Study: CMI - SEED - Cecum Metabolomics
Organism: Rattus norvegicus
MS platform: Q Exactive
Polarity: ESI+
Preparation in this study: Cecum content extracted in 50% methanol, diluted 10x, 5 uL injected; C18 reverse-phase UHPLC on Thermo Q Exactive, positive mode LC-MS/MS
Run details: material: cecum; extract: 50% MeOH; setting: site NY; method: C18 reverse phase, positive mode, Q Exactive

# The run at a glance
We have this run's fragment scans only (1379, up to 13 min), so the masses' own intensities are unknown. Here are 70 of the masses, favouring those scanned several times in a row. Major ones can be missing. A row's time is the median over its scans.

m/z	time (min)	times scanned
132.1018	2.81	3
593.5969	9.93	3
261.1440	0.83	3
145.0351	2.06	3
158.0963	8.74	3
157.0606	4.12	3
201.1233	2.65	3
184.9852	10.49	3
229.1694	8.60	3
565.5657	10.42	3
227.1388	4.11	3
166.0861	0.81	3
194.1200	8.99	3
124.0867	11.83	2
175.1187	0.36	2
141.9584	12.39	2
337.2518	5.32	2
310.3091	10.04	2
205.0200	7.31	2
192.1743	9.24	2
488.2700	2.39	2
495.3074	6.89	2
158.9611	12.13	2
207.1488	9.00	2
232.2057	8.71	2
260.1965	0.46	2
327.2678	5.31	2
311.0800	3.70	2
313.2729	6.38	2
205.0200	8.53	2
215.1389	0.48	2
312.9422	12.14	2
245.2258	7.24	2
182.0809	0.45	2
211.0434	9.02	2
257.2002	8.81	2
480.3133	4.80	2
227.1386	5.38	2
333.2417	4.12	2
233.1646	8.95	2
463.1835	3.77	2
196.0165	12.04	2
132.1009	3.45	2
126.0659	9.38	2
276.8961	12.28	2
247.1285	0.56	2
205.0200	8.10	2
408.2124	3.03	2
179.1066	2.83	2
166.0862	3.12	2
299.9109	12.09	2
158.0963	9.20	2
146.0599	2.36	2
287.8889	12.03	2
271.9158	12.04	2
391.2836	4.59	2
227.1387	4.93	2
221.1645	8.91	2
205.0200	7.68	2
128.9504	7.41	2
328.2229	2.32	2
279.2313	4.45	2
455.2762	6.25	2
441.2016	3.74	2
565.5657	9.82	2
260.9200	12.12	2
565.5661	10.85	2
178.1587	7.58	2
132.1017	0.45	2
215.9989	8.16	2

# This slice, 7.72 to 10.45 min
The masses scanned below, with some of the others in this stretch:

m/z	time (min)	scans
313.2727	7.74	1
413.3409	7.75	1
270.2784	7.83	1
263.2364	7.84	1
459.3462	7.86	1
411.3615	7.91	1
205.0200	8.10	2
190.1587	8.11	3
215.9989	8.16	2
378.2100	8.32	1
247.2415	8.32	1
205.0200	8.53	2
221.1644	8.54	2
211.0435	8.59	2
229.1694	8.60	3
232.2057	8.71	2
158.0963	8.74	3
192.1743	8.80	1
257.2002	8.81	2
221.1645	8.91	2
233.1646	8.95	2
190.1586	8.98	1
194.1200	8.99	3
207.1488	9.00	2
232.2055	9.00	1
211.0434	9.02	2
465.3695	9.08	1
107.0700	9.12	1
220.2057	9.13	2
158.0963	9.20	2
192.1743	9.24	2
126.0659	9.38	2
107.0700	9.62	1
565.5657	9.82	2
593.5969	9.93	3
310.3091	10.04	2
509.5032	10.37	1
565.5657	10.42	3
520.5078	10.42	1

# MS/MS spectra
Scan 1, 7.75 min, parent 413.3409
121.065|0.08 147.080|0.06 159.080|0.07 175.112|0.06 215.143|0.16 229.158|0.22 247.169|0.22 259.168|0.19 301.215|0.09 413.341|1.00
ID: The ion is C28H45O2+.
Peaks: m/z 413.341 C28H45O2+ precursor; m/z 301.215 C20H29O2+; m/z 259.168 C17H23O2+; m/z 247.169 C16H23O2+; m/z 229.158 C16H21O+; m/z 215.143 C15H19O+; m/z 175.112 C12H15O+; m/z 159.080 C11H11O+; m/z 147.080 C10H11O+; m/z 121.065 C8H9O+

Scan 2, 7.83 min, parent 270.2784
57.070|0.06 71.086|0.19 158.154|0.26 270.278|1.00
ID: C17H36NO+; most likely C17H35NO as [M+H]+. No structure assigned.
Peaks: m/z 270.278 C17H36NO+ precursor; m/z 158.154 C9H20NO+; m/z 71.086 C5H11+; m/z 57.070 C4H9+
Chance of each structure for C17H35NO [M+H]+: N,N-bis(2-ethylhexyl)formamide, CCCCC(CC)CN(C=O)CC(CC)CCCC 0.28; N,N-dioctylformamide, CCCCCCCCN(C=O)CCCCCCCC 0.06; N-octylnonanamide, CCCCCCCCNC(=O)CCCCCCCC 0.04; something else 0.62

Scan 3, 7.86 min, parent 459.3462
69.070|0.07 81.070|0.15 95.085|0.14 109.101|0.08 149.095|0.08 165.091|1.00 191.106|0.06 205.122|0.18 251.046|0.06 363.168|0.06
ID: The ion is C29H47O4+.
Peaks: m/z 205.122 C13H17O2+; m/z 191.106 C12H15O2+; m/z 165.091 C10H13O2+; m/z 149.095 C10H13O+; m/z 109.101 C8H13+; m/z 95.085 C7H11+; m/z 81.070 C6H9+; m/z 69.070 C5H9+

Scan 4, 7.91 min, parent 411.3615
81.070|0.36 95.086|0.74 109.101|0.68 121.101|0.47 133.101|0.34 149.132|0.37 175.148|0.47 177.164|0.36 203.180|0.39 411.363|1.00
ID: The ion is C29H47O+. Class: Prenol lipids.
Peaks: m/z 411.363 C29H47O+ precursor; m/z 203.180 C15H23+; m/z 177.164 C13H21+; m/z 175.148 C13H19+; m/z 149.132 C11H17+; m/z 133.101 C10H13+; m/z 121.101 C9H13+; m/z 109.101 C8H13+; m/z 95.086 C7H11+; m/z 81.070 C6H9+

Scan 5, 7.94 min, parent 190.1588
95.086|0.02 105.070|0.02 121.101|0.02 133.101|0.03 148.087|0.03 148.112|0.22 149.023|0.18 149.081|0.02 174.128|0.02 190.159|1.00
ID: The ion is C13H20N+.
Peaks: m/z 190.159 C13H20N+ precursor; m/z 174.128 C12H16N+ loss of CH4; m/z 148.112 C10H14N+ loss of C3H6; m/z 133.101 C10H13+ loss of C3H7N; m/z 121.101 C9H13+ loss of C4H7N; m/z 105.070 C8H9+ loss of C5H11N; m/z 95.086 C7H11+ loss of C6H9N
Chance of each structure for C13H19N [M+H]+: 3,3-dimethyl-6-propan-2-yl-1,2-dihydroindole, CC(C)c1ccc2c(c1)NCC2(C)C 0.04; 2-methyl-8-propan-2-yl-1,2,3,4-tetrahydroquinoline, CC1CCc2cccc(C(C)C)c2N1 0.04; 3,3-dimethyl-7-propan-2-yl-1,2-dihydroindole, CC(C)c1cccc2c1NCC2(C)C 0.04; something else 0.88

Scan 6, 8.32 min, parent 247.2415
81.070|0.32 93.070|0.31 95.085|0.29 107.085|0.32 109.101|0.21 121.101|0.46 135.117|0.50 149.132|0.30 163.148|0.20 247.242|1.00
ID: The ion is C18H31+.
Peaks: m/z 247.242 C18H31+ precursor; m/z 163.148 C12H19+ loss of C6H12; m/z 149.132 C11H17+ loss of C7H14; m/z 135.117 C10H15+; m/z 121.101 C9H13+; m/z 109.101 C8H13+; m/z 107.085 C8H11+; m/z 95.085 C7H11+; m/z 93.070 C7H9+; m/z 81.070 C6H9+

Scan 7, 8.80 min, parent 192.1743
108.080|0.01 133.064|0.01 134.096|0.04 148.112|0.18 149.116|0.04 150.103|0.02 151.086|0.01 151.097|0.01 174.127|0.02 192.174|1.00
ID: The ion is C13H22N+.
Peaks: m/z 192.174 C13H22N+ precursor; m/z 148.112 C10H14N+ loss of C3H8; m/z 134.096 C9H12N+ loss of C4H10; m/z 108.080 C7H10N+ loss of C6H12

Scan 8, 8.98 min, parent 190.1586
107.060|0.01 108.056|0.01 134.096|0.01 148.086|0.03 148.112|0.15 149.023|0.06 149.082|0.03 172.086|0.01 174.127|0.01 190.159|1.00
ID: The ion is C13H20N+.
Peaks: m/z 190.159 C13H20N+ precursor; m/z 174.127 C12H16N+ loss of CH4; m/z 148.112 C10H14N+ loss of C3H6; m/z 134.096 C9H12N+ loss of C4H8

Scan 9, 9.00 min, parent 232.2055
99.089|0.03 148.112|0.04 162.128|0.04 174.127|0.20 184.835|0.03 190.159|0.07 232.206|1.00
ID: The ion is C16H26N+.
Peaks: m/z 232.206 C16H26N+ precursor; m/z 190.159 C13H20N+ loss of C3H6; m/z 174.127 C12H16N+ loss of C4H10; m/z 162.128 C11H16N+ loss of C5H10; m/z 148.112 C10H14N+ loss of C6H12

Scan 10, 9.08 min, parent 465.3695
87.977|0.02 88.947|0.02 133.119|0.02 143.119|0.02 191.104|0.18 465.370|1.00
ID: Best ion formula, uncertain: C30H50NaO2+.
Peaks: m/z 465.370 C30H50NaO2+ precursor; m/z 191.104 C10H16NaO2+

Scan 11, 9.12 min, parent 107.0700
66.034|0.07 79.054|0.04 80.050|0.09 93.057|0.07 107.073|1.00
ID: Best ion formula, uncertain: C4H11O3+.

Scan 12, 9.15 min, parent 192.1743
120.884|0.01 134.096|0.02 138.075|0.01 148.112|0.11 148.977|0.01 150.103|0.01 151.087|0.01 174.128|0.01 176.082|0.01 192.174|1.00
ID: The ion is C13H22N+.
Peaks: m/z 192.174 C13H22N+ precursor; m/z 148.112 C10H14N+ loss of C3H8; m/z 134.096 C9H12N+ loss of C4H10

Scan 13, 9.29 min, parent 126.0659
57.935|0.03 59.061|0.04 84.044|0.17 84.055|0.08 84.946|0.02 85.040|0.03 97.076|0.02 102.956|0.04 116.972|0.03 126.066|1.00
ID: C5H8N3O+; most likely C5H7N3O as [M+H]+. No structure assigned.
Peaks: m/z 126.066 C5H8N3O+ precursor; m/z 85.040 C3H5N2O+ loss of C2H3N; m/z 84.055 C3H6N3+ loss of C2H2O; m/z 84.044 C4H6NO+ loss of CH2N2; m/z 59.061 C2H7N2+ loss of C3HNO
Chance of each structure for C5H7N3O [M+H]+: 2-amino-4-hydroxy-6-methylpyrimidine, Cc1cc(O)nc(N)n1 0.48; something else 0.52

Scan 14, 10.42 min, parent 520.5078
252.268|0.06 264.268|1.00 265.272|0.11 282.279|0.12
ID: Probably Cer 34:1;O2, C34H67NO3, as [M+H-H2O]+.
Peaks: m/z 282.279 C18H36NO+; m/z 264.268 C18H34N+; m/z 252.268 C17H34N+

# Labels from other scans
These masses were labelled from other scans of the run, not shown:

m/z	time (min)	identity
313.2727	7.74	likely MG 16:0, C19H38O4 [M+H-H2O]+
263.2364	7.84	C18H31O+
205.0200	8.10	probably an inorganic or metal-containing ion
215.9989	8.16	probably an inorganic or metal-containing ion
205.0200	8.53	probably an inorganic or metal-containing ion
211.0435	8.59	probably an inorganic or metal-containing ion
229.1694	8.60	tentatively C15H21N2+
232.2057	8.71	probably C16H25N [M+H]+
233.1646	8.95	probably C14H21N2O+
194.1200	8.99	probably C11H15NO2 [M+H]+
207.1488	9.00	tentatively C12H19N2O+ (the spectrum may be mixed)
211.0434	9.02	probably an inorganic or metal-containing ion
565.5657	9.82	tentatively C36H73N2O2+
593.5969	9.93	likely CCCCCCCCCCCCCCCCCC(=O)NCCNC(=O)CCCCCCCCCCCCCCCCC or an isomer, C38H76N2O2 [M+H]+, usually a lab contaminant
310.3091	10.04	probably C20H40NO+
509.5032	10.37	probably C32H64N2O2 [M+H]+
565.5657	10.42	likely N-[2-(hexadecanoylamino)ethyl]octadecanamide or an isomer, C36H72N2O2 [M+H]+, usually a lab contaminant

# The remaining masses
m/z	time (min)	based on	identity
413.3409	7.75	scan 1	C28H45O2+
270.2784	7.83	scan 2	probably C17H35NO [M+H]+
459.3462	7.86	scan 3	C29H47O4+
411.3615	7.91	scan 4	C29H47O+
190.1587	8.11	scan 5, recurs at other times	C13H20N+ (perhaps background, or a peak's tail)
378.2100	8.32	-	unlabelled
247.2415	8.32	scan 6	C18H31+
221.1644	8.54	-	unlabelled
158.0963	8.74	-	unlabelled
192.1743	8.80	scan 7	C13H22N+
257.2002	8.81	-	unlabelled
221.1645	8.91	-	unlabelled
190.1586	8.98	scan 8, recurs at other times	C13H20N+ (perhaps background, or a peak's tail)
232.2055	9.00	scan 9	C16H26N+
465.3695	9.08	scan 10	tentatively C30H50NaO2+
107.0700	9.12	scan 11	tentatively C4H11O3+
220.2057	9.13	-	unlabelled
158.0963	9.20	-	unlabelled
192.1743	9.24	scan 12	C13H22N+
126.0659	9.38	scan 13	probably C5H7N3O [M+H]+
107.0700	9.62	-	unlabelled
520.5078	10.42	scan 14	likely Cer 34:1;O2, C34H67NO3 [M+H-H2O]+